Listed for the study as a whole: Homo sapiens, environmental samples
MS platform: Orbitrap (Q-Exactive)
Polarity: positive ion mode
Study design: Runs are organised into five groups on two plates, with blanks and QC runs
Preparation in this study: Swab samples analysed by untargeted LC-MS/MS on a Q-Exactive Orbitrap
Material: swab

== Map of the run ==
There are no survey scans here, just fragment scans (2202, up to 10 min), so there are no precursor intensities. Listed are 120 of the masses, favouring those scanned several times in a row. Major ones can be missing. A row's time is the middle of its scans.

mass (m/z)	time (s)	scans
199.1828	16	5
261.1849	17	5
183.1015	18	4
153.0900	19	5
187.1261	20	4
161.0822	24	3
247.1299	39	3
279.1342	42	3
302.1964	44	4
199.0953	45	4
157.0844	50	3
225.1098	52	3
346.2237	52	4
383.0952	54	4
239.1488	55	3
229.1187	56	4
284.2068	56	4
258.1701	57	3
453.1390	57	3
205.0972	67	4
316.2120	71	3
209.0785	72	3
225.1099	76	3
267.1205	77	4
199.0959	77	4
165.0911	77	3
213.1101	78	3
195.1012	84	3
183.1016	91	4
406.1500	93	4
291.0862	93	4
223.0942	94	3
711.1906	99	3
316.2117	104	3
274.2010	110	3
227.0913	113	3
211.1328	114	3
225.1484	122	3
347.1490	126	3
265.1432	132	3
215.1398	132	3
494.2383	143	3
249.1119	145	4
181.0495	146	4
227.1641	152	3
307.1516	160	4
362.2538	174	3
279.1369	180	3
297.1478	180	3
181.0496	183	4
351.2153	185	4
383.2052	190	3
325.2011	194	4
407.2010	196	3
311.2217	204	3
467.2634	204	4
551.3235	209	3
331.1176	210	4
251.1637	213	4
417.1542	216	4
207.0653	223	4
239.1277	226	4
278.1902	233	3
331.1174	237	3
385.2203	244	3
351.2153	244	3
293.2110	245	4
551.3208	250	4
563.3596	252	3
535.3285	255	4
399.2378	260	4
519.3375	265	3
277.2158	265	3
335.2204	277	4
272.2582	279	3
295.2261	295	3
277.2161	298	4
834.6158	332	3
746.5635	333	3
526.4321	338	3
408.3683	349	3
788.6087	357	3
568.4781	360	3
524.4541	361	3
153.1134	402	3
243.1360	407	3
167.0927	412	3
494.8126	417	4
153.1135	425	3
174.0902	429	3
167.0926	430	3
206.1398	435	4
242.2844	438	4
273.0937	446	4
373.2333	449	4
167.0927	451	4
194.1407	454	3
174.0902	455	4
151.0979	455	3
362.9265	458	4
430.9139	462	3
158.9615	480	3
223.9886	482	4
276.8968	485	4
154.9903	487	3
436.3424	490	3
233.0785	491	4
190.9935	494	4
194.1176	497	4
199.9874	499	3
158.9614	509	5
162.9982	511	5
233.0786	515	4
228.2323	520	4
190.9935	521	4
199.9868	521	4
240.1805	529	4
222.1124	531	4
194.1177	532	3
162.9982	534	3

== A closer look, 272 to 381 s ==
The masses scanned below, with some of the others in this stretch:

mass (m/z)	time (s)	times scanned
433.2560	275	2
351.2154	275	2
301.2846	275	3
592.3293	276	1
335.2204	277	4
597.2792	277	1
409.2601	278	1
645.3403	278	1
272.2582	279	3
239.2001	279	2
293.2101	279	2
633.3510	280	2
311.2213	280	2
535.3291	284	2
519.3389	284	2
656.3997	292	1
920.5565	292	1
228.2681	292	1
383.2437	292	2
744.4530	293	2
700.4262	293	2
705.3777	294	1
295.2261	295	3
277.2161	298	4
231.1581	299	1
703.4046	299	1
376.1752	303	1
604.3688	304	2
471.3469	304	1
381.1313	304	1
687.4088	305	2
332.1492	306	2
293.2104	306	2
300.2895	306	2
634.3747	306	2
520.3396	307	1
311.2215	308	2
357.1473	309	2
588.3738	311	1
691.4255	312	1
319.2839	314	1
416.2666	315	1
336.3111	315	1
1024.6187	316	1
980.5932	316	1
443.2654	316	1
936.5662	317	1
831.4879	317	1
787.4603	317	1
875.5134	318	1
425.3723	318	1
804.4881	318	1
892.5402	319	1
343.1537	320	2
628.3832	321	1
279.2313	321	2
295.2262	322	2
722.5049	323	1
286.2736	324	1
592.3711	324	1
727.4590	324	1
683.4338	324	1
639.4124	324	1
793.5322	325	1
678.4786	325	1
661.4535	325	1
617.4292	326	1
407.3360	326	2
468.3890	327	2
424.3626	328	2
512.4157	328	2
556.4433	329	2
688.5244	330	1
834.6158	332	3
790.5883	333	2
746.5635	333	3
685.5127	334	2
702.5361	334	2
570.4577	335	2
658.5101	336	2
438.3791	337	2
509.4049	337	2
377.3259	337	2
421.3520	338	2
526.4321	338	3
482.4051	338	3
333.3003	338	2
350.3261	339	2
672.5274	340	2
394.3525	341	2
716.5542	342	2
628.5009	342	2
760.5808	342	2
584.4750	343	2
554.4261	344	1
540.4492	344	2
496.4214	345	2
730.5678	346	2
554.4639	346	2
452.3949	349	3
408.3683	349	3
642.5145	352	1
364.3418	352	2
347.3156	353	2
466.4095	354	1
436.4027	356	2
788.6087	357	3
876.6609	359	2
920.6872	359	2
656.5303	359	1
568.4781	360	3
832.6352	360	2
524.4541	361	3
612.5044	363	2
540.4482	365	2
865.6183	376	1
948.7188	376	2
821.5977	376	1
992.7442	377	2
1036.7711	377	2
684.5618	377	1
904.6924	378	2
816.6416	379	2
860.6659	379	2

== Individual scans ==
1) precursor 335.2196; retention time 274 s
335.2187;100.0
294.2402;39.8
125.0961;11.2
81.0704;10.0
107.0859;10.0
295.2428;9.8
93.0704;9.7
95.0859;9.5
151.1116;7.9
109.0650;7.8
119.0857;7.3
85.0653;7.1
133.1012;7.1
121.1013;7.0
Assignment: Likely formula C18H32O4 ([M+Na]+, ion C18H32NaO4+). This scan alone may not settle the call.
Annotated peaks: 335.2187 = C18H32NaO4+ precursor | 151.1116 = C10H15O+ | 133.1012 = C10H13+ | 121.1013 = C9H13+ | 119.0857 = C9H11+ | 109.0650 = C7H9O+ | 107.0859 = C8H11+ | 95.0859 = C7H11+ | 93.0704 = C7H9+ | 85.0653 = C5H9O+ | 81.0704 = C6H9+

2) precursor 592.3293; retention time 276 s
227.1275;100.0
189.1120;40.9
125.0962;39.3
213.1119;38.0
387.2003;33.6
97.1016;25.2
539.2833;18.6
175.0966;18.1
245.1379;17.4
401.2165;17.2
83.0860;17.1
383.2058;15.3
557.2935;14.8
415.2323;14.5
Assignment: Tentative composition C28H50NO12+.
Annotated peaks: 415.2323 = C21H35O8+ | 401.2165 = C20H33O8+ | 387.2003 = C19H31O8+ | 383.2058 = C20H31O7+ | 245.1379 = C12H21O5+ | 227.1275 = C12H19O4+ | 213.1119 = C11H17O4+ | 189.1120 = C9H17O4+ | 175.0966 = C8H15O4+ | 97.1016 = C7H13+ | 83.0860 = C6H11+

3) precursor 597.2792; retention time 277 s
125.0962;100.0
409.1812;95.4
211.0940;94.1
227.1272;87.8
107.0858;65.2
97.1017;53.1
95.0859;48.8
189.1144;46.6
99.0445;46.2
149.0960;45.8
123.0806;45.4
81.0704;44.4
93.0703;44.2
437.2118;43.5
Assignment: Low-mass fragments fit 149.0960 C10H13O+, 107.0858 C8H11+, 99.0445 C5H7O2+, 97.1017 C7H13+, 95.0859 C7H11+, 93.0703 C7H9+, 81.0704 C6H9+. Formula: undetermined. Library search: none.

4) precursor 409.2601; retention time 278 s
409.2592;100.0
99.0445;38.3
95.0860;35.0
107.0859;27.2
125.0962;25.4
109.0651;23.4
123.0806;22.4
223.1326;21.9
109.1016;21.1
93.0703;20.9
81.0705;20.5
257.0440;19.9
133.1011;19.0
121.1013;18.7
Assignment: Low-mass fragments fit 133.1011 C10H13+, 121.1013 C9H13+, 109.1016 C8H13+, 109.0651 C7H9O+, 107.0859 C8H11+, 99.0445 C5H7O2+, 95.0860 C7H11+, 93.0703 C7H9+, 81.0705 C6H9+. Tentative formulas, best first: C24H33N4O2+, score 0.29. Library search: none. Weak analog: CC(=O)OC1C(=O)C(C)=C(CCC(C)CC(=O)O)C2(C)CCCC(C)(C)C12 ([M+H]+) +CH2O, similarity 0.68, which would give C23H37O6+.

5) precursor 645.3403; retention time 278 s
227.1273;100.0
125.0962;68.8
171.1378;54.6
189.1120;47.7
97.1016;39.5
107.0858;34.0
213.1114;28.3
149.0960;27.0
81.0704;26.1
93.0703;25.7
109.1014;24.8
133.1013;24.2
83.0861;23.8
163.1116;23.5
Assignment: Low-mass fragments fit 171.1378 C10H19O2+, 163.1116 C11H15O+, 149.0960 C10H13O+, 133.1013 C10H13+, 109.1014 C8H13+, 107.0858 C8H11+, 97.1016 C7H13+, 93.0703 C7H9+, 83.0861 C6H11+, 81.0704 C6H9+. Tentative formulas, best first: C37H50NaO8+, score 0.10. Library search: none.

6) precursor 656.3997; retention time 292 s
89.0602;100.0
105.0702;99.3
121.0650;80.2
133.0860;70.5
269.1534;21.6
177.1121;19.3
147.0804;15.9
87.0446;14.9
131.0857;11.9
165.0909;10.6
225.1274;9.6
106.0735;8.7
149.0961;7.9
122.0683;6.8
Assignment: Likely formula C34H54O11 ([M+NH4]+, ion C34H58NO11+).
Annotated peaks: 269.1534 = C18H21O2+ | 225.1274 = C16H17O+ | 177.1121 = C8H17O4+ | 165.0909 = C10H13O2+ | 149.0961 = C10H13O+ | 147.0804 = C10H11O+ | 133.0860 = C6H13O3+ | 131.0857 = C10H11+ | 121.0650 = C8H9O+ | 105.0702 = C8H9+ | 89.0602 = C4H9O2+ | 87.0446 = C4H7O2+
Ranked candidates for C34H54O11 [M+NH4]+: CC(c1ccccc1)c1ccc(OCCOCCOCCOCCOCCOCCOCCOCCOCCOCCO)cc1 (in silico), p=0.08 | CC(c1ccccc1)c1ccccc1OCCOCCOCCOCCOCCOCCOCCOCCOCCOCCO (in silico), p=0.03 | not listed, p=0.89

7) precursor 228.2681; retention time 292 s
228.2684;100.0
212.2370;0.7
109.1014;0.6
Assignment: Ion formula C15H34N+; adduct and structure open.
Annotated peaks: 228.2684 = C15H34N+ precursor | 212.2370 = C14H30N+ (CH4 lost)

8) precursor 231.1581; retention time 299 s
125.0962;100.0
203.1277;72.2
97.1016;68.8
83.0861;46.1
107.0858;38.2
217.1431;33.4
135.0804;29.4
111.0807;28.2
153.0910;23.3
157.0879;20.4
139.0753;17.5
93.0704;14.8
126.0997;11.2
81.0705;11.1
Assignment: Likely formula C12H22O4 ([M+H]+, ion C12H23O4+). Class: Fatty Acyls.
Annotated peaks: 217.1431 = C11H21O4+ (CH2 lost) | 203.1277 = C10H19O4+ (C2H4 lost) | 153.0910 = C9H13O2+ | 111.0807 = C7H11O+ | 107.0858 = C8H11+ | 97.1016 = C7H13+ | 93.0704 = C7H9+ | 83.0861 = C6H11+ | 81.0705 = C6H9+

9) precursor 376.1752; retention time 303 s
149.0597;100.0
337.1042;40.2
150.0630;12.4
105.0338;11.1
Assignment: Best structure, with high confidence: Triethylene glycol dibenzoate, O=C(OCCOCCOCCOC(=O)c1ccccc1)c1ccccc1 (C20H22O6, [M+NH4]+). Class: Benzene and substituted derivatives.
Annotated peaks: 149.0597 = C9H9O2+ | 105.0338 = C7H5O+ benzoyl
Ranked candidates for C20H22O6 [M+NH4]+: Triethylene glycol dibenzoate, O=C(OCCOCCOCCOC(=O)c1ccccc1)c1ccccc1, p=0.90 | not listed, p=0.10

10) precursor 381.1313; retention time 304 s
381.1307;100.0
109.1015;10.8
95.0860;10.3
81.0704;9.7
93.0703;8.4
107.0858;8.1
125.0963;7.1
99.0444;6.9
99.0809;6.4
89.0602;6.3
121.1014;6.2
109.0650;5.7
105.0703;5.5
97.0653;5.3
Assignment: Elutes with scan 9, and the two masses fit one molecule, C20H22O6, as [M+NH4]+ there and [M+Na]+ here. So this ion is probably C20H22NaO6+.
Annotated peaks: 381.1307 = C20H22NaO6+ precursor | 121.1014 = C9H13+ | 109.1015 = C8H13+ | 109.0650 = C7H9O+ | 107.0858 = C8H11+ | 105.0703 = C8H9+ | 99.0809 = C6H11O+ | 99.0444 = C5H7O2+ | 97.0653 = C6H9O+ | 95.0860 = C7H11+ | 93.0703 = C7H9+ | 89.0602 = C4H9O2+ | 81.0704 = C6H9+

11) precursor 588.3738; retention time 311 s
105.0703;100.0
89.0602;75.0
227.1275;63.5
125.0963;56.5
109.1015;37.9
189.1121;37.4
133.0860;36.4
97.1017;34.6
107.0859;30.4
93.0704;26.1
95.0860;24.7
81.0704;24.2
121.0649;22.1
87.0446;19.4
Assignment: Tentative composition C30H54NO10+.
Annotated peaks: 227.1275 = C12H19O4+ | 189.1121 = C9H17O4+ | 133.0860 = C6H13O3+ | 121.0649 = C8H9O+ | 109.1015 = C8H13+ | 107.0859 = C8H11+ | 105.0703 = C8H9+ | 97.1017 = C7H13+ | 95.0860 = C7H11+ | 93.0704 = C7H9+ | 89.0602 = C4H9O2+ | 87.0446 = C4H7O2+ | 81.0704 = C6H9+

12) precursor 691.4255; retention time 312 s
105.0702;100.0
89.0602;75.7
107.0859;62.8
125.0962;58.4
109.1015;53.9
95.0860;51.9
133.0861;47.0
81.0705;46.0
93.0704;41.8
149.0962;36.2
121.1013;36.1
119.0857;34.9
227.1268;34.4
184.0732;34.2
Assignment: Low-mass fragments fit 149.0962 C10H13O+, 133.0861 C6H13O3+, 121.1013 C9H13+, 119.0857 C9H11+, 109.1015 C8H13+, 107.0859 C8H11+, 105.0702 C8H9+, 95.0860 C7H11+, 93.0704 C7H9+, 89.0602 C4H9O2+, 81.0705 C6H9+. Formula: undetermined. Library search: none.

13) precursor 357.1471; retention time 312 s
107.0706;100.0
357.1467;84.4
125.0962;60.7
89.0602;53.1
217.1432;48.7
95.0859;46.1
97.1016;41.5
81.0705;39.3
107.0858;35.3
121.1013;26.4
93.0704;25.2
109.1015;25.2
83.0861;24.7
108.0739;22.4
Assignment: Low-mass fragments fit 121.1013 C9H13+, 109.1015 C8H13+, 107.0858 C8H11+, 107.0706 C4H11O3+, 97.1016 C7H13+, 95.0859 C7H11+, 93.0704 C7H9+, 89.0602 C4H9O2+, 83.0861 C6H11+, 81.0705 C6H9+. Formula: undetermined. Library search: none.

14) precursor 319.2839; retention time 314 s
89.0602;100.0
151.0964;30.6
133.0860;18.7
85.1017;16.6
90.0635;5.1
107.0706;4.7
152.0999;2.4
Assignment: Level 3: C18H38O4 | [M+H]+ | Triethylene Glycol Monododecyl Ether or isomer | CCCCCCCCCCCCOCCOCCOCCO Branching and double-bond position are not determined by this spectrum.
Annotated peaks: 151.0964 = C6H15O4+ | 107.0706 = C4H11O3+ | 85.1017 = C6H13+

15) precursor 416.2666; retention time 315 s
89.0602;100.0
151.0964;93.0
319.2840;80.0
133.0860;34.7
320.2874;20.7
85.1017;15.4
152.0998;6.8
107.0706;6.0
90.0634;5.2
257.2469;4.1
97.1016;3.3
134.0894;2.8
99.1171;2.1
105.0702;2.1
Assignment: Likely 2-[2-(2-dodecoxyethoxy)ethoxy]ethyl hydrogen sulfate, CCCCCCCCCCCCOCCOCCOCCOS(=O)(=O)O or a close isomer (C18H38O7S, [M+NH4]+).
Annotated peaks: 319.2840 = C18H39O4+ (H3NO3S lost) | 257.2469 = C16H33O2+ | 151.0964 = C6H15O4+ | 133.0860 = C6H13O3+ | 107.0706 = C4H11O3+ | 89.0602 = C4H9O2+ | 85.1017 = C6H13+

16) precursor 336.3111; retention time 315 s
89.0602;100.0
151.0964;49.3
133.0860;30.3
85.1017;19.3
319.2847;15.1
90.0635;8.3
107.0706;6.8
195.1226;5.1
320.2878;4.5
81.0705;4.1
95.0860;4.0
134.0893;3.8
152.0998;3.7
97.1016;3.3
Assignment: Comes out with scan 14, and together they fit one molecule, C18H38O4, as [M+H]+ there and [M+NH4]+ here. [M+NH4]+ of C18H38O4; a weak lead is Triethylene Glycol Monododecyl Ether, CCCCCCCCCCCCOCCOCCOCCO or something close to it.
Annotated peaks: 319.2847 = C18H39O4+ (NH3 lost) | 151.0964 = C6H15O4+ | 107.0706 = C4H11O3+ | 85.1017 = C6H13+ | 81.0705 = C6H9+

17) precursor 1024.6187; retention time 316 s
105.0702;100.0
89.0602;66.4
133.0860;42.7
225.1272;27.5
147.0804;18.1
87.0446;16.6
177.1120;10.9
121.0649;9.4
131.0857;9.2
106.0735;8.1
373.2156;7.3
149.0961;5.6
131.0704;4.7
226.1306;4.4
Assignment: Low-mass fragments fit 149.0961 C10H13O+, 133.0860 C6H13O3+, 131.0857 C10H11+, 121.0649 C8H9O+, 105.0702 C8H9+, 89.0602 C4H9O2+, 87.0446 C4H7O2+. Formula: undetermined. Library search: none.

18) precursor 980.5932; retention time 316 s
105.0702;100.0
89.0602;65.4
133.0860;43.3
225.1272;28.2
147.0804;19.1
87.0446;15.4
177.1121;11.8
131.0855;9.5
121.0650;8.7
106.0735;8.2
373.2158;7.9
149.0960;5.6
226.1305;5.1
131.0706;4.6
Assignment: Low-mass fragments fit 149.0960 C10H13O+, 133.0860 C6H13O3+, 131.0855 C10H11+, 121.0650 C8H9O+, 105.0702 C8H9+, 89.0602 C4H9O2+, 87.0446 C4H7O2+. Formula: undetermined. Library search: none.

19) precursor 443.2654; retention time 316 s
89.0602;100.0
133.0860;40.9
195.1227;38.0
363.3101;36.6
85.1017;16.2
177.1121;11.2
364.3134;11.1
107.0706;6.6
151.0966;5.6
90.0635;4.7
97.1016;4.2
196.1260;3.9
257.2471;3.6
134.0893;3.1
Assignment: Likely CCCCCCCCCCCCOCCOCCOCCOCCOS(=O)(=O)O or a close isomer (C20H42O8S, [M+H]+). Class: Organic sulfuric acids and derivatives.
Annotated peaks: 363.3101 = C20H43O5+ (SO3 lost) | 195.1227 = C8H19O5+ | 177.1121 = C8H17O4+ | 151.0966 = C6H15O4+ | 133.0860 = C6H13O3+ | 107.0706 = C4H11O3+ | 97.1016 = C7H13+ | 89.0602 = C4H9O2+ | 85.1017 = C6H13+

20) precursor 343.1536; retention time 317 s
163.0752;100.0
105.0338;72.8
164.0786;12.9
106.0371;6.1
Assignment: Tentatively Di(propylene glycol) dibenzoate, CC(COCC(C)OC(=O)c1ccccc1)OC(=O)c1ccccc1 (C20H22O5, [M+H]+).
Annotated peaks: 163.0752 = C10H11O2+ | 105.0338 = C7H5O+
Ranked candidates for C20H22O5 [M+H]+: Di(propylene glycol) dibenzoate, CC(COCC(C)OC(=O)c1ccccc1)OC(=O)c1ccccc1, p=0.61 | 2-(2-benzoyloxypropoxy)propyl benzoate, CC(COC(=O)c1ccccc1)OCC(C)OC(=O)c1ccccc1, p=0.11 | 3-(3-benzoyloxypropoxy)propyl benzoate, O=C(OCCCOCCCOC(=O)c1ccccc1)c1ccccc1, p=0.10 | 2-(1-benzoyloxypropan-2-yloxy)propyl benzoate, CC(COC(=O)c1ccccc1)OC(C)COC(=O)c1ccccc1, p=0.09 | not listed, p=0.09

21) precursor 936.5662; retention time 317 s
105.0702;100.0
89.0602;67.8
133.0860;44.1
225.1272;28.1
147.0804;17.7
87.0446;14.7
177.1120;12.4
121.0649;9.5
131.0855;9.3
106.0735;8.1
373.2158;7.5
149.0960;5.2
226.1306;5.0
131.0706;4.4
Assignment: Tentative composition C50H82NO15+.
Annotated peaks: 373.2158 = C26H29O2+ | 225.1272 = C16H17O+ | 177.1120 = C8H17O4+ | 149.0960 = C10H13O+ | 147.0804 = C10H11O+ | 133.0860 = C6H13O3+ | 131.0855 = C10H11+ | 131.0706 = C6H11O3+ | 121.0649 = C8H9O+ | 105.0702 = C8H9+ | 89.0602 = C4H9O2+ | 87.0446 = C4H7O2+

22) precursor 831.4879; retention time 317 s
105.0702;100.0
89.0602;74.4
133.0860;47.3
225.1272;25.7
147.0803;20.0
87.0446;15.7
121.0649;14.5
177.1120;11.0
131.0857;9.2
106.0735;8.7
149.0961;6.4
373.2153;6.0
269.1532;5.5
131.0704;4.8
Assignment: Tentative composition C46H71O13+. Another ion of the same compound would help confirm this.
Annotated peaks: 373.2153 = C26H29O2+ | 269.1532 = C18H21O2+ | 225.1272 = C16H17O+ | 149.0961 = C10H13O+ | 147.0803 = C10H11O+ | 131.0857 = C10H11+ | 131.0704 = C6H11O3+ | 121.0649 = C8H9O+ | 105.0702 = C8H9+ | 87.0446 = C4H7O2+

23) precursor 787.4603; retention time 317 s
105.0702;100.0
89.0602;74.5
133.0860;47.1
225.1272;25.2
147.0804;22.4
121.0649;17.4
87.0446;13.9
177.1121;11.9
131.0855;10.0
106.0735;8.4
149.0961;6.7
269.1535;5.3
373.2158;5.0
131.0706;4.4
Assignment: Low-mass fragments fit 149.0961 C10H13O+, 133.0860 C6H13O3+, 131.0855 C10H11+, 121.0649 C8H9O+, 105.0702 C8H9+, 89.0602 C4H9O2+, 87.0446 C4H7O2+. Formula: undetermined. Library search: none.

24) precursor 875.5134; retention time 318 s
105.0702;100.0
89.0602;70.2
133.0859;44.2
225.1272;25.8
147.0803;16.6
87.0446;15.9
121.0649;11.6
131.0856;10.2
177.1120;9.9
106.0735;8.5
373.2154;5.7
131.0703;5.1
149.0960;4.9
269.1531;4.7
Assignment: Tentative composition C48H75O14+.
Annotated peaks: 373.2154 = C26H29O2+ | 269.1531 = C18H21O2+ | 225.1272 = C16H17O+ | 149.0960 = C10H13O+ | 147.0803 = C10H11O+ | 131.0856 = C10H11+ | 131.0703 = C6H11O3+ | 121.0649 = C8H9O+ | 105.0702 = C8H9+ | 87.0446 = C4H7O2+

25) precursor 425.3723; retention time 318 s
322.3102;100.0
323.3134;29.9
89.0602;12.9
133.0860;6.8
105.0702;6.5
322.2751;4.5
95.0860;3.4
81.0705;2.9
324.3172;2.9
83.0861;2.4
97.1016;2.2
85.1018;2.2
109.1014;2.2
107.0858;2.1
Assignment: [M+H]+ of C25H48N2O3; a weak lead is CCCCCCCCC=CCCCCCCCC(=O)NCCC[N+](C)(C)CC(=O)[O-] or something close to it.
Annotated peaks: 322.3102 = C21H40NO+ | 322.2751 = C20H36NO2+ | 105.0702 = C8H9+

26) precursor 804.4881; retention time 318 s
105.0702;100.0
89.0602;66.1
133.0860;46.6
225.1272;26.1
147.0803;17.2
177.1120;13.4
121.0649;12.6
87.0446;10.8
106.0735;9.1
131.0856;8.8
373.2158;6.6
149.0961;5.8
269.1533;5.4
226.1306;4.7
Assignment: Likely formula C44H66O12 ([M+NH4]+, ion C44H70NO12+).
Annotated peaks: 373.2158 = C26H29O2+ | 269.1533 = C18H21O2+ | 225.1272 = C16H17O+ | 149.0961 = C10H13O+ | 147.0803 = C10H11O+ | 131.0856 = C10H11+ | 121.0649 = C8H9O+ | 105.0702 = C8H9+ | 87.0446 = C4H7O2+

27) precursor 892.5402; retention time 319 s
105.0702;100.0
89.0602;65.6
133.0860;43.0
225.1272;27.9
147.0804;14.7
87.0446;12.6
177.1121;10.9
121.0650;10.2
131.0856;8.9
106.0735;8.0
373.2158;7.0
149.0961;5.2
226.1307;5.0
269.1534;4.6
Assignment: Likely formula C48H74O14 ([M+NH4]+, ion C48H78NO14+).
Annotated peaks: 373.2158 = C26H29O2+ | 269.1534 = C18H21O2+ | 225.1272 = C16H17O+ | 149.0961 = C10H13O+ | 147.0804 = C10H11O+ | 131.0856 = C10H11+ | 121.0650 = C8H9O+ | 105.0702 = C8H9+ | 87.0446 = C4H7O2+

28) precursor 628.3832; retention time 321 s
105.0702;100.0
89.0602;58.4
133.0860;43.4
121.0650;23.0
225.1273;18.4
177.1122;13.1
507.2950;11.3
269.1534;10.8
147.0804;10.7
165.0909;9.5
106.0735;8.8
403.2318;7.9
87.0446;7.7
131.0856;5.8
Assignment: Low-mass fragments fit 133.0860 C6H13O3+, 131.0856 C10H11+, 121.0650 C8H9O+, 105.0702 C8H9+, 89.0602 C4H9O2+, 87.0446 C4H7O2+. Tentative formulas, best first: C36H54NO8+, score 0.45. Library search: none.

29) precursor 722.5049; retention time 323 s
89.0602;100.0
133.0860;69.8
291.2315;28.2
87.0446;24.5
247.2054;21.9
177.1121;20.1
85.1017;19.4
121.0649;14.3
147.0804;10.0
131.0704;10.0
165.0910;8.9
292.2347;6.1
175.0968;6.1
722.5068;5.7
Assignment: [M+NH4]+ of C37H68O12; a weak lead is CCCCCCCCCc1ccc(OCCOCCOCCOCCOCCOCCOCCOCCOCCOCCOCCO)cc1 or something close to it.
Annotated peaks: 722.5068 = C37H72NO12+ precursor | 291.2315 = C19H31O2+ | 247.2054 = C17H27O+ | 177.1121 = C8H17O4+ | 175.0968 = C8H15O4+ | 165.0910 = C10H13O2+ | 147.0804 = C10H11O+ | 133.0860 = C6H13O3+ | 131.0704 = C6H11O3+ | 121.0649 = C8H9O+ | 89.0602 = C4H9O2+ | 87.0446 = C4H7O2+ | 85.1017 = C6H13+
Ranked candidates for C37H68O12 [M+NH4]+: CCCCCCCCCc1ccc(OCCOCCOCCOCCOCCOCCOCCOCCOCCOCCOCCO)cc1, p=0.34 | CCCCCCC(C)(C)c1ccc(OCCOCCOCCOCCOCCOCCOCCOCCOCCOCCOCCO)cc1, p=0.09 | CCC(C)CCC(CC)c1ccc(OCCOCCOCCOCCOCCOCCOCCOCCOCCOCCOCCO)cc1, p=0.04 | not listed, p=0.53

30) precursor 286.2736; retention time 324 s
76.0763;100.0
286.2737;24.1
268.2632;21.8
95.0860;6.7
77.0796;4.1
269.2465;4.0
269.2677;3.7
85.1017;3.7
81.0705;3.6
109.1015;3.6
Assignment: [M+H]+ of C17H35NO2; a weak lead is N-(2-hydroxypropyl)tetradecanamide, CCCCCCCCCCCCCC(=O)NCC(C)O or something close to it.
Annotated peaks: 286.2737 = C17H36NO2+ precursor | 268.2632 = C17H34NO+ (H2O lost) | 95.0860 = C7H11+ | 76.0763 = C3H10NO+

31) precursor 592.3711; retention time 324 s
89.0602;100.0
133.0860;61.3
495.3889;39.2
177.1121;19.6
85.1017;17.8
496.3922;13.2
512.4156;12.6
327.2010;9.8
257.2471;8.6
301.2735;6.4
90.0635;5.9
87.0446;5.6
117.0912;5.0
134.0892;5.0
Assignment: [M+NH4]+ of C26H54O11S; a weak lead is CCCCCCCCCCCCOCCOCCOCCOCCOCCOCCOCCOS(=O)(=O)O or something close to it.
Annotated peaks: 495.3889 = C26H55O8+ (H3NO3S lost) | 327.2010 = C14H31O8+ | 301.2735 = C18H37O3+ | 257.2471 = C16H33O2+ | 177.1121 = C8H17O4+ | 133.0860 = C6H13O3+ | 117.0912 = C6H13O2+ | 89.0602 = C4H9O2+ | 87.0446 = C4H7O2+ | 85.1017 = C6H13+

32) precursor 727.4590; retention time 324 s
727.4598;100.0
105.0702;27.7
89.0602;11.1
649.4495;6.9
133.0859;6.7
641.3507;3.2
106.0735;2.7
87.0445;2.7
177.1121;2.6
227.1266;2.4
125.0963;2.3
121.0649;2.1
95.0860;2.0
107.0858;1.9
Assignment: Elutes with scan 29, and together they fit one molecule, C37H68O12, as [M+NH4]+ there and [M+Na]+ here. That would make the ion C37H68NaO12+.
Annotated peaks: 727.4598 = C37H68NaO12+ precursor | 641.3507 = C31H54NaO12+ (C6H14 lost) | 177.1121 = C8H17O4+ | 133.0859 = C6H13O3+ | 121.0649 = C8H9O+ | 107.0858 = C8H11+ | 105.0702 = C8H9+ | 95.0860 = C7H11+ | 89.0602 = C4H9O2+ | 87.0445 = C4H7O2+

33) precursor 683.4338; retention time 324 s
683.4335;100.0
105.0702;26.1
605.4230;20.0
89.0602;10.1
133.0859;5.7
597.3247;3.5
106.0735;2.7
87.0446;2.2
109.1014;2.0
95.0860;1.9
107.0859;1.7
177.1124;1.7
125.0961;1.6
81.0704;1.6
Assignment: [M+Na]+ of C35H64O11; a weak lead is CCCCCCCCCc1ccc(OCCOCCOCCOCCOCCOCCOCCOCCOCCOCCO)cc1 or something close to it. Another ion of the same compound would help confirm this.
Annotated peaks: 683.4335 = C35H64NaO11+ precursor | 597.3247 = C29H50NaO11+ (C6H14 lost) | 177.1124 = C8H17O4+ | 133.0859 = C6H13O3+ | 109.1014 = C8H13+ | 107.0859 = C8H11+ | 105.0702 = C8H9+ | 95.0860 = C7H11+ | 89.0602 = C4H9O2+ | 87.0446 = C4H7O2+ | 81.0704 = C6H9+

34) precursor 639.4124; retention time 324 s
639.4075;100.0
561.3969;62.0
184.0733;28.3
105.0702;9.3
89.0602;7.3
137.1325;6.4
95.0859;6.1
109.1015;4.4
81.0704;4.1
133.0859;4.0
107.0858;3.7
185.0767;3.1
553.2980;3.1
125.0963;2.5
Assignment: Low-mass fragments fit 137.1325 C10H17+, 133.0859 C6H13O3+, 109.1015 C8H13+, 107.0858 C8H11+, 105.0702 C8H9+, 95.0859 C7H11+, 89.0602 C4H9O2+, 81.0704 C6H9+. Formula: undetermined. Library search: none.

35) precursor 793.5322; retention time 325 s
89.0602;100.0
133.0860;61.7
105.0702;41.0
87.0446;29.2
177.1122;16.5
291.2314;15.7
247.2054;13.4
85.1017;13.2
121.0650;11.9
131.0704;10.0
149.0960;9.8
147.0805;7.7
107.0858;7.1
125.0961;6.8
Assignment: [M+H]+ of C41H76O14; a weak lead is CCCCCCCCCc1ccc(OCCOCCOCCOCCOCCOCCOCCOCCOCCOCCOCCOCCOCCO)cc1 or something close to it.
Annotated peaks: 291.2314 = C19H31O2+ | 247.2054 = C17H27O+ | 177.1122 = C8H17O4+ | 149.0960 = C10H13O+ | 147.0805 = C10H11O+ | 133.0860 = C6H13O3+ | 131.0704 = C6H11O3+ | 121.0650 = C8H9O+ | 107.0858 = C8H11+ | 105.0702 = C8H9+ | 89.0602 = C4H9O2+ | 87.0446 = C4H7O2+ | 85.1017 = C6H13+
Ranked candidates for C41H76O14 [M+H]+: CCCCCCCCCc1ccc(OCCOCCOCCOCCOCCOCCOCCOCCOCCOCCOCCOCCOCCO)cc1, p=0.31 | CCC(C)CCC(CC)c1ccc(OCCOCCOCCOCCOCCOCCOCCOCCOCCOCCOCCOCCOCCO)cc1, p=0.05 | CCCCCCC(C)(C)c1ccc(OCCOCCOCCOCCOCCOCCOCCOCCOCCOCCOCCOCCOCCO)cc1, p=0.03 | not listed, p=0.61

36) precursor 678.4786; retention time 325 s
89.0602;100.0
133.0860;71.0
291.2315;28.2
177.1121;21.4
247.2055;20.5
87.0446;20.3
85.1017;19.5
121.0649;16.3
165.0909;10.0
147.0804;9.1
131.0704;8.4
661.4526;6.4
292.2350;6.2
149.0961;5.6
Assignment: Comes out with scan 33, and together they fit one molecule, C35H64O11, as [M+Na]+ there and [M+NH4]+ here. [M+NH4]+ of C35H64O11; a weak lead is CCCCCCCCCc1ccc(OCCOCCOCCOCCOCCOCCOCCOCCOCCOCCO)cc1 or something close to it.
Annotated peaks: 661.4526 = C35H65O11+ (NH3 lost) | 291.2315 = C19H31O2+ | 247.2055 = C17H27O+ | 177.1121 = C8H17O4+ | 165.0909 = C10H13O2+ | 149.0961 = C10H13O+ | 147.0804 = C10H11O+ | 133.0860 = C6H13O3+ | 131.0704 = C6H11O3+ | 121.0649 = C8H9O+ | 89.0602 = C4H9O2+ | 87.0446 = C4H7O2+ | 85.1017 = C6H13+
Ranked candidates for C35H64O11 [M+NH4]+: CCCCCCCCCc1ccc(OCCOCCOCCOCCOCCOCCOCCOCCOCCOCCO)cc1, p=0.18 | CCCCCCC(C)(C)c1ccc(OCCOCCOCCOCCOCCOCCOCCOCCOCCOCCO)cc1, p=0.14 | CC(C)CC(C)CC(C)c1ccc(OCCOCCOCCOCCOCCOCCOCCOCCOCCOCCO)cc1, p=0.06 | not listed, p=0.62

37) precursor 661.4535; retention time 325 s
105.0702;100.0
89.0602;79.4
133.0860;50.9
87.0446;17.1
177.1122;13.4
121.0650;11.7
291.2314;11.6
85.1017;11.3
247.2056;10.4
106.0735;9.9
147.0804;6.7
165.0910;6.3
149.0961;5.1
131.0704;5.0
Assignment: Appears at about the same time as scan 33, and the two masses fit one molecule, C35H64O11, as [M+Na]+ there and [M+H]+ here. [M+H]+ of C35H64O11; a weak lead is CCCCCCCCCc1ccc(OCCOCCOCCOCCOCCOCCOCCOCCOCCOCCO)cc1 or something close to it.
Annotated peaks: 291.2314 = C19H31O2+ | 247.2056 = C17H27O+ | 177.1122 = C8H17O4+ | 165.0910 = C10H13O2+ | 149.0961 = C10H13O+ | 147.0804 = C10H11O+ | 133.0860 = C6H13O3+ | 131.0704 = C6H11O3+ | 121.0650 = C8H9O+ | 105.0702 = C8H9+ | 89.0602 = C4H9O2+ | 87.0446 = C4H7O2+ | 85.1017 = C6H13+
Ranked candidates for C35H64O11 [M+H]+: CCCCCCCCCc1ccc(OCCOCCOCCOCCOCCOCCOCCOCCOCCOCCO)cc1, p=0.28 | CC(C)C(C)CC(C)(C)c1ccc(OCCOCCOCCOCCOCCOCCOCCOCCOCCOCCO)cc1, p=0.07 | CCCCCCC(C)(C)c1ccc(OCCOCCOCCOCCOCCOCCOCCOCCOCCOCCO)cc1, p=0.03 | CCC(C)CCC(CC)c1ccc(OCCOCCOCCOCCOCCOCCOCCOCCOCCOCCO)cc1, p=0.03 | CC(C)CCCCCCc1ccc(OCCOCCOCCOCCOCCOCCOCCOCCOCCOCCO)cc1, p=0.03 | not listed, p=0.56

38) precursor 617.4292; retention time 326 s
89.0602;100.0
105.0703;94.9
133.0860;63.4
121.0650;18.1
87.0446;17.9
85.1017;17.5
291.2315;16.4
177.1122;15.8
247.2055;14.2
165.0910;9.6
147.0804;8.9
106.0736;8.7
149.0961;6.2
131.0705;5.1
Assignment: Likely Nonoxynol-9, CCCCCCCCCc1ccc(OCCOCCOCCOCCOCCOCCOCCOCCOCCO)cc1 or a close isomer (C33H60O10, [M+H]+).
Annotated peaks: 291.2315 = C19H31O2+ | 247.2055 = C17H27O+ | 177.1122 = C8H17O4+ | 165.0910 = C10H13O2+ | 149.0961 = C10H13O+ | 147.0804 = C10H11O+ | 133.0860 = C6H13O3+ | 131.0705 = C6H11O3+ | 121.0650 = C8H9O+ | 105.0703 = C8H9+ | 89.0602 = C4H9O2+ | 87.0446 = C4H7O2+ | 85.1017 = C6H13+
Ranked candidates for C33H60O10 [M+H]+: Nonoxynol-9, CCCCCCCCCc1ccc(OCCOCCOCCOCCOCCOCCOCCOCCOCCO)cc1, p=0.48 | CCC(C)CCC(CC)c1ccc(OCCOCCOCCOCCOCCOCCOCCOCCOCCO)cc1, p=0.10 | CCCCCCCCCc1ccccc1OCCOCCOCCOCCOCCOCCOCCOCCOCCO, p=0.06 | CCC(C)CC(C)(CC)c1ccc(OCCOCCOCCOCCOCCOCCOCCOCCOCCO)cc1, p=0.04 | not listed, p=0.32

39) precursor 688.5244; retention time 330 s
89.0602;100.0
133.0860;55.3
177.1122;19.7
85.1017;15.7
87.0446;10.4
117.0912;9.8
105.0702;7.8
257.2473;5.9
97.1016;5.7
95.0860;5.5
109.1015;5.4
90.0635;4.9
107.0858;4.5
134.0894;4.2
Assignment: Likely formula C34H70O12 ([M+NH4]+, ion C34H74NO12+). Class: Organooxygen compounds.
Annotated peaks: 257.2473 = C16H33O2+ | 177.1122 = C8H17O4+ | 133.0860 = C6H13O3+ | 117.0912 = C6H13O2+ | 109.1015 = C8H13+ | 107.0858 = C8H11+ | 105.0702 = C8H9+ | 97.1016 = C7H13+ | 95.0860 = C7H11+ | 89.0602 = C4H9O2+ | 87.0446 = C4H7O2+ | 85.1017 = C6H13+
Ranked candidates for C34H70O12 [M+NH4]+: CCCCCCCCCCCCOCCOCCOCCOCCOCCOCCOCCOCCOCCOCCOCCO, p=0.50 | not listed, p=0.50

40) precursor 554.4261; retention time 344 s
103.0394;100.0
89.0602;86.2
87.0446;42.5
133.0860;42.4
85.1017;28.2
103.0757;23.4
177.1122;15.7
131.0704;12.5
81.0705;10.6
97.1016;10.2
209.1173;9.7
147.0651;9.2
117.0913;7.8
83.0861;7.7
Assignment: Tentative composition C28H60NO9+.
Annotated peaks: 209.1173 = C12H17O3+ | 177.1122 = C8H17O4+ | 147.0651 = C6H11O4+ | 133.0860 = C6H13O3+ | 131.0704 = C6H11O3+ | 117.0913 = C6H13O2+ | 103.0757 = C5H11O2+ | 103.0394 = C4H7O3+ | 97.1016 = C7H13+ | 89.0602 = C4H9O2+ | 87.0446 = C4H7O2+ | 85.1017 = C6H13+ | 83.0861 = C6H11+ | 81.0705 = C6H9+

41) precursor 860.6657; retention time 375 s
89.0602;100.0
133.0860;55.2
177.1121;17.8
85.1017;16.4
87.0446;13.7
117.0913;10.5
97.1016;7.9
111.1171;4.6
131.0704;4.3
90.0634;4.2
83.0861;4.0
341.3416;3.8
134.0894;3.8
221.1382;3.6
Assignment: [M+NH4]+ of C44H90O14; a weak lead is CCCCCCCCCCCCCCCCCCOCCOCCOCCOCCOCCOCCOCCOCCOCCOCCOCCOCCOCCO or something close to it.
Annotated peaks: 177.1121 = C8H17O4+ | 133.0860 = C6H13O3+ | 131.0704 = C6H11O3+ | 117.0913 = C6H13O2+ | 111.1171 = C8H15+ | 97.1016 = C7H13+ | 89.0602 = C4H9O2+ | 87.0446 = C4H7O2+ | 85.1017 = C6H13+ | 83.0861 = C6H11+

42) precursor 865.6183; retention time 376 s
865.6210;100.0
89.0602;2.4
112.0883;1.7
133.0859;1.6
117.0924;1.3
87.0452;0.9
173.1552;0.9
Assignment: Appears at about the same time as scan 41, and together they fit one molecule, C44H90O14, as [M+NH4]+ there and [M+Na]+ here. That would make the ion C44H90NaO14+.
Annotated peaks: 865.6210 = C44H90NaO14+ precursor | 133.0859 = C6H13O3+ | 89.0602 = C4H9O2+

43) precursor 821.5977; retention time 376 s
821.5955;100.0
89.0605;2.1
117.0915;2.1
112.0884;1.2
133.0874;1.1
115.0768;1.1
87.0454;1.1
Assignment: Likely formula C42H86O13 ([M+Na]+, ion C42H86NaO13+). Another ion of the same compound would help confirm this.
Annotated peaks: 821.5955 = C42H86NaO13+ precursor | 117.0915 = C6H13O2+ | 89.0605 = C4H9O2+

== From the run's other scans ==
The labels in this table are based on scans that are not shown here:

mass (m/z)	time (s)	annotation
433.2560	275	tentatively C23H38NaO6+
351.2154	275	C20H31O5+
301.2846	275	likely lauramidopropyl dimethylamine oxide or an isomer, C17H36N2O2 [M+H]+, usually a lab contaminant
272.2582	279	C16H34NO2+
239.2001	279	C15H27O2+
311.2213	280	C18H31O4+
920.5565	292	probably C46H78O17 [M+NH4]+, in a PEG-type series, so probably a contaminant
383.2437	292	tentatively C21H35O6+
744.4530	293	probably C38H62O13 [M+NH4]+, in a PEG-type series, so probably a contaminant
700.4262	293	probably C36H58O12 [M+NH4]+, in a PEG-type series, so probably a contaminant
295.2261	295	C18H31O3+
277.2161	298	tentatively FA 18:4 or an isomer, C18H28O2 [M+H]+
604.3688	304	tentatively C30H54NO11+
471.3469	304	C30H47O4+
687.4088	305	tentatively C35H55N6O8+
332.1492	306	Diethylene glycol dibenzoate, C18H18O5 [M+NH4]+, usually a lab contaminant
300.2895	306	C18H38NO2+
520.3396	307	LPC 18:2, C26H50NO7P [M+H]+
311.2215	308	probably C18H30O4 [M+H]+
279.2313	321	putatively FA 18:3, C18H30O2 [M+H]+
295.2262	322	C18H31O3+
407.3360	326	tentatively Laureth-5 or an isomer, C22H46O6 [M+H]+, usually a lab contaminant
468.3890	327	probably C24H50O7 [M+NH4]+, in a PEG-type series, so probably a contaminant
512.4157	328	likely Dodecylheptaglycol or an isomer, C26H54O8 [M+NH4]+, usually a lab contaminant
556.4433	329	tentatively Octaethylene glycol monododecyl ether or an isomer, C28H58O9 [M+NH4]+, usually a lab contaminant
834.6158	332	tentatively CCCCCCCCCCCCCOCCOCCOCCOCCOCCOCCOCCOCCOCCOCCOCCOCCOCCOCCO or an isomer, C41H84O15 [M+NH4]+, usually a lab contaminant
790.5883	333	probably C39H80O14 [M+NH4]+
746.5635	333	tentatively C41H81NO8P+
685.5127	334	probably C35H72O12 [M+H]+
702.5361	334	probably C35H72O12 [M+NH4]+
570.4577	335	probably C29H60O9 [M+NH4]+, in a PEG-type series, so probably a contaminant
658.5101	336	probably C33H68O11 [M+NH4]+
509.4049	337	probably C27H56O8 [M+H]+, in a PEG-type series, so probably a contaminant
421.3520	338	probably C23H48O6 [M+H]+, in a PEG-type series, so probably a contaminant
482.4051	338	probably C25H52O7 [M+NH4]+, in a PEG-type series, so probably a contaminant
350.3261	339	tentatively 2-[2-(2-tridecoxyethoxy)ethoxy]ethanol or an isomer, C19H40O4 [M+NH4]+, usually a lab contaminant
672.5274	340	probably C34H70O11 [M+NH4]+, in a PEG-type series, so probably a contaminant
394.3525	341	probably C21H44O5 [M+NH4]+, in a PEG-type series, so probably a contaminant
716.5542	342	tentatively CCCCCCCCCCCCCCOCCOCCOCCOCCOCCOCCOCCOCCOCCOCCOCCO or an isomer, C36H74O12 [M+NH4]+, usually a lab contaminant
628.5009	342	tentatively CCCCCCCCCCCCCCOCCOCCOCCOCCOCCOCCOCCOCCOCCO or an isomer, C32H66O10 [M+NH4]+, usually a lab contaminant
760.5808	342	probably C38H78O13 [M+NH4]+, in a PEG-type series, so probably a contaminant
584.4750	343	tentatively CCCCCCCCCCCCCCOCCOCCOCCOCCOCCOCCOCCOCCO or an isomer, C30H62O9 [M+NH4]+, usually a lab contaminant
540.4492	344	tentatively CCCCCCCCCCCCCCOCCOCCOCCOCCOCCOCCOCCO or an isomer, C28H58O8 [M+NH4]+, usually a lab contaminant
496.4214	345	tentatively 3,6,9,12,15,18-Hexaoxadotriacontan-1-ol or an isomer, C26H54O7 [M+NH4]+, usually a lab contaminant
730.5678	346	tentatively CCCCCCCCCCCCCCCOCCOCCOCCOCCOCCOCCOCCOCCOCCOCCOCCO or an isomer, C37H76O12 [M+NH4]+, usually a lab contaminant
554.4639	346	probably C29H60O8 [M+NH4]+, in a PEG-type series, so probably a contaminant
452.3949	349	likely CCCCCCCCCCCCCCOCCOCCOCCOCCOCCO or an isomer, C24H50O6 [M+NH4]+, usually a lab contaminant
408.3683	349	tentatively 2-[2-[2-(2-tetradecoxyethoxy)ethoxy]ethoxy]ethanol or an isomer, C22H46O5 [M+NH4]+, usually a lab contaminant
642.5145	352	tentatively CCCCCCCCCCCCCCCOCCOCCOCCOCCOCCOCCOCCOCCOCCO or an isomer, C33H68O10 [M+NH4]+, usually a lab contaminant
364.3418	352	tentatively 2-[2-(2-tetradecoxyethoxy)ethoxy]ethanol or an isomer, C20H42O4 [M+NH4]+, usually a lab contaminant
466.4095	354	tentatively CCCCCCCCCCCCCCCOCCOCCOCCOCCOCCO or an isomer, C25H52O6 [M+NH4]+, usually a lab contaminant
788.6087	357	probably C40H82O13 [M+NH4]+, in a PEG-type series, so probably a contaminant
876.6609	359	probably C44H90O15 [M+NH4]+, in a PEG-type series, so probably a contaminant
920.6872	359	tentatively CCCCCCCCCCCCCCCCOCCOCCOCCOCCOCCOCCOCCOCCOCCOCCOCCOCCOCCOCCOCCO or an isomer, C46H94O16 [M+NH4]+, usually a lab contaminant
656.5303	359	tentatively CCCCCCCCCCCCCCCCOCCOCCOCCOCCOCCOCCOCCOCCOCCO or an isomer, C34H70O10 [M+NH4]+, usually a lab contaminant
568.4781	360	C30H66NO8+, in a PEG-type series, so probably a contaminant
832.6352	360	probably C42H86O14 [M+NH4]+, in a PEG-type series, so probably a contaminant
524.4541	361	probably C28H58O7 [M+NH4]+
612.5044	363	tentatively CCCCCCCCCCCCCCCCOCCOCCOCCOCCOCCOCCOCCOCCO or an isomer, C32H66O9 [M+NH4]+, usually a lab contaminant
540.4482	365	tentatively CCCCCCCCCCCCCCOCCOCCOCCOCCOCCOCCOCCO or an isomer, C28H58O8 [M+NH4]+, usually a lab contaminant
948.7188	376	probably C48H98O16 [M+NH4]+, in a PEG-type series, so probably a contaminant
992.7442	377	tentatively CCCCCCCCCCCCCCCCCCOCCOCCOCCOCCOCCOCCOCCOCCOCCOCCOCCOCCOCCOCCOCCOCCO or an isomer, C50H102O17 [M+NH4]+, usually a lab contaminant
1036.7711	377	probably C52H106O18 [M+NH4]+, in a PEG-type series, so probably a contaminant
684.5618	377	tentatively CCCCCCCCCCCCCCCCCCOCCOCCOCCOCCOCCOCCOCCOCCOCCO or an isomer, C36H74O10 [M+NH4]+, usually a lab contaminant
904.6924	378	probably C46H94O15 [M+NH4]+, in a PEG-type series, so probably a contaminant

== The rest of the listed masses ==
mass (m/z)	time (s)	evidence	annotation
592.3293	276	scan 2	tentatively C28H50NO12+
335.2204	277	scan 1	probably C18H32O4 [M+Na]+
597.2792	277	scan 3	not assigned
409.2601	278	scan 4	not assigned
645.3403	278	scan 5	not assigned
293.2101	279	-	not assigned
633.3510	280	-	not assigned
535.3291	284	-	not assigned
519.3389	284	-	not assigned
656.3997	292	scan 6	probably C34H54O11 [M+NH4]+, in a PEG-type series, so probably a contaminant
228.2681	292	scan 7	C15H34N+
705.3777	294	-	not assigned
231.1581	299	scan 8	probably C12H22O4 [M+H]+
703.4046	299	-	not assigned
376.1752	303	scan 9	Triethylene glycol dibenzoate, C20H22O6 [M+NH4]+, usually a lab contaminant
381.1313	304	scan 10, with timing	probably [M+Na]+ of the molecule that gives 376.1752 (Triethylene glycol dibenzoate), usually a lab contaminant
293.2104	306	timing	probably [M+H-H2O]+ of the molecule that gives 311.2215 (C18H30O4)
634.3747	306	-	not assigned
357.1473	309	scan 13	not assigned
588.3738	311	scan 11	tentatively C30H54NO10+
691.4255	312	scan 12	not assigned
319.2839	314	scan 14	tentatively Triethylene Glycol Monododecyl Ether or an isomer, C18H38O4 [M+H]+, usually a lab contaminant
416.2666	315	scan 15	likely 2-[2-(2-dodecoxyethoxy)ethoxy]ethyl hydrogen sulfate or an isomer, C18H38O7S [M+NH4]+, usually a lab contaminant
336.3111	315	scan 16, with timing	probably [M+NH4]+ of the molecule that gives 319.2839 (tentatively Triethylene Glycol Monododecyl Ether or an isomer), usually a lab contaminant
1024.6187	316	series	likely an ethoxylated polymer, in a series with steps of C2H4O
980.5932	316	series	likely an ethoxylated polymer, in a series with steps of C2H4O
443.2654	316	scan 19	likely CCCCCCCCCCCCOCCOCCOCCOCCOS(=O)(=O)O or an isomer, C20H42O8S [M+H]+, usually a lab contaminant
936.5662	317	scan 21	tentatively C50H82NO15+, in a PEG-type series, so probably a contaminant
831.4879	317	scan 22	tentatively C46H71O13+
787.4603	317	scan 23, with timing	probably [M+H]+ of the molecule that gives 804.4881 (C44H66O12), in a PEG-type series, so probably a contaminant
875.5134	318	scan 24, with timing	probably [M+H]+ of the molecule that gives 892.5402 (C48H74O14), in a PEG-type series, so probably a contaminant
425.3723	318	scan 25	tentatively CCCCCCCCC=CCCCCCCCC(=O)NCCC[N+](C)(C)CC(=O)[O-] or an isomer, C25H48N2O3 [M+H]+, usually a lab contaminant
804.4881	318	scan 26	probably C44H66O12 [M+NH4]+, in a PEG-type series, so probably a contaminant
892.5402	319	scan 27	probably C48H74O14 [M+NH4]+, in a PEG-type series, so probably a contaminant
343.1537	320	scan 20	tentatively Di(propylene glycol) dibenzoate, C20H22O5 [M+H]+, usually a lab contaminant
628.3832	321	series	likely an ethoxylated polymer, in a series with steps of C2H4O
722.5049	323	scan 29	tentatively CCCCCCCCCc1ccc(OCCOCCOCCOCCOCCOCCOCCOCCOCCOCCOCCO)cc1 or an isomer, C37H68O12 [M+NH4]+, usually a lab contaminant
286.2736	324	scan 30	tentatively N-(2-hydroxypropyl)tetradecanamide or an isomer, C17H35NO2 [M+H]+, usually a lab contaminant
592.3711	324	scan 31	tentatively CCCCCCCCCCCCOCCOCCOCCOCCOCCOCCOCCOS(=O)(=O)O or an isomer, C26H54O11S [M+NH4]+, usually a lab contaminant
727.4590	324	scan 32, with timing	probably [M+Na]+ of the molecule that gives 722.5049 (C37H68O12), usually a lab contaminant
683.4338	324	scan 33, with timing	probably [M+Na]+ of the molecule that gives 661.4535 (C35H64O11), usually a lab contaminant
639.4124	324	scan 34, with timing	probably [M+Na]+ of the molecule that gives 617.4292 (likely Nonoxynol-9 or an isomer), usually a lab contaminant
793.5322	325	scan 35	tentatively CCCCCCCCCc1ccc(OCCOCCOCCOCCOCCOCCOCCOCCOCCOCCOCCOCCOCCO)cc1 or an isomer, C41H76O14 [M+H]+, usually a lab contaminant
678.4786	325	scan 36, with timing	probably [M+NH4]+ of the molecule that gives 661.4535 (C35H64O11), usually a lab contaminant
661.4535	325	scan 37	tentatively CCCCCCCCCc1ccc(OCCOCCOCCOCCOCCOCCOCCOCCOCCOCCO)cc1 or an isomer, C35H64O11 [M+H]+, usually a lab contaminant
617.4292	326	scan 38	likely Nonoxynol-9 or an isomer, C33H60O10 [M+H]+, usually a lab contaminant
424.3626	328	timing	probably [M+NH4]+ of the molecule that gives 407.3360 (tentatively Laureth-5 or an isomer), usually a lab contaminant
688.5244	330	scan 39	probably C34H70O12 [M+NH4]+
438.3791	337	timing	probably [M+NH4]+ of the molecule that gives 421.3520 (C23H48O6), in a PEG-type series, so probably a contaminant
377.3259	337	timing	probably [M+H]+ of the molecule that gives 394.3525 (C21H44O5), in a PEG-type series, so probably a contaminant
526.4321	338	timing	probably [M+NH4]+ of the molecule that gives 509.4049 (C27H56O8), in a PEG-type series, so probably a contaminant
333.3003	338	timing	probably [M+H]+ of the molecule that gives 350.3261 (tentatively 2-[2-(2-tridecoxyethoxy)ethoxy]ethanol or an isomer), usually a lab contaminant
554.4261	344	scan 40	tentatively C28H60NO9+
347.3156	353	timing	probably [M+H]+ of the molecule that gives 364.3418 (tentatively 2-[2-(2-tetradecoxyethoxy)ethoxy]ethanol or an isomer), usually a lab contaminant
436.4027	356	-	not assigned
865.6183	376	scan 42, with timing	probably [M+Na]+ of the molecule that gives 860.6659 (C44H90O14), usually a lab contaminant
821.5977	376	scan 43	probably C42H86O13 [M+Na]+
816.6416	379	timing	probably [M+NH4]+ of the molecule that gives 821.5977 (C42H86O13)
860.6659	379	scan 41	tentatively CCCCCCCCCCCCCCCCCCOCCOCCOCCOCCOCCOCCOCCOCCOCCOCCOCCOCCOCCO or an isomer, C44H90O14 [M+NH4]+, usually a lab contaminant

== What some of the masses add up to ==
- At 303 s, 2 masses probably come from one molecule, Triethylene glycol dibenzoate (C20H22O6), usually a lab contaminant: 376.1752 [M+NH4]+ and 381.1313 [M+Na]+.
- At 308 s, 2 masses probably come from one molecule, C18H30O4: 311.2215 [M+H]+ and 293.2104 [M+H-H2O]+.
- At 314 s, 2 masses probably come from one molecule, tentatively Triethylene Glycol Monododecyl Ether or an isomer (C18H38O4), usually a lab contaminant: 319.2839 [M+H]+ and 336.3111 [M+NH4]+.
- At 318 s, 2 masses probably come from one molecule, C44H66O12, in a PEG-type series, so probably a contaminant: 804.4881 [M+NH4]+ and 787.4603 [M+H]+.
- At 319 s, 2 masses probably come from one molecule, C48H74O14, in a PEG-type series, so probably a contaminant: 892.5402 [M+NH4]+ and 875.5134 [M+H]+.
- At 323 s, 2 masses probably come from one molecule, tentatively CCCCCCCCCc1ccc(OCCOCCOCCOCCOCCOCCOCCOCCOCCOCCOCCO)cc1 or an isomer (C37H68O12), usually a lab contaminant: 722.5049 [M+NH4]+ and 727.4590 [M+Na]+.
- At 325 s, 3 masses probably come from one molecule, tentatively CCCCCCCCCc1ccc(OCCOCCOCCOCCOCCOCCOCCOCCOCCOCCO)cc1 or an isomer (C35H64O11), usually a lab contaminant: 661.4535 [M+H]+, 683.4338 [M+Na]+ and 678.4786 [M+NH4]+.
- At 326 s, 2 masses probably come from one molecule, likely Nonoxynol-9 or an isomer (C33H60O10), usually a lab contaminant: 617.4292 [M+H]+ and 639.4124 [M+Na]+.
- At 326 s, 2 masses probably come from one molecule, tentatively Laureth-5 or an isomer (C22H46O6), usually a lab contaminant: 407.3360 [M+H]+ and 424.3626 [M+NH4]+.
- At 337 s, 2 masses probably come from one molecule, C27H56O8, in a PEG-type series, so probably a contaminant: 509.4049 [M+H]+ and 526.4321 [M+NH4]+.
- At 338 s, 2 masses probably come from one molecule, C23H48O6, in a PEG-type series, so probably a contaminant: 421.3520 [M+H]+ and 438.3791 [M+NH4]+.
- At 339 s, 2 masses probably come from one molecule, tentatively 2-[2-(2-tridecoxyethoxy)ethoxy]ethanol or an isomer (C19H40O4), usually a lab contaminant: 350.3261 [M+NH4]+ and 333.3003 [M+H]+.
- At 341 s, 2 masses probably come from one molecule, C21H44O5, in a PEG-type series, so probably a contaminant: 394.3525 [M+NH4]+ and 377.3259 [M+H]+.
- At 352 s, 2 masses probably come from one molecule, tentatively 2-[2-(2-tetradecoxyethoxy)ethoxy]ethanol or an isomer (C20H42O4), usually a lab contaminant: 364.3418 [M+NH4]+ and 347.3156 [M+H]+.
- At 376 s, 2 masses probably come from one molecule, C42H86O13: 821.5977 [M+Na]+ and 816.6416 [M+NH4]+.
- At 379 s, 2 masses probably come from one molecule, tentatively CCCCCCCCCCCCCCCCCCOCCOCCOCCOCCOCCOCCOCCOCCOCCOCCOCCOCCOCCO or an isomer (C44H90O14), usually a lab contaminant: 860.6659 [M+NH4]+ and 865.6183 [M+Na]+.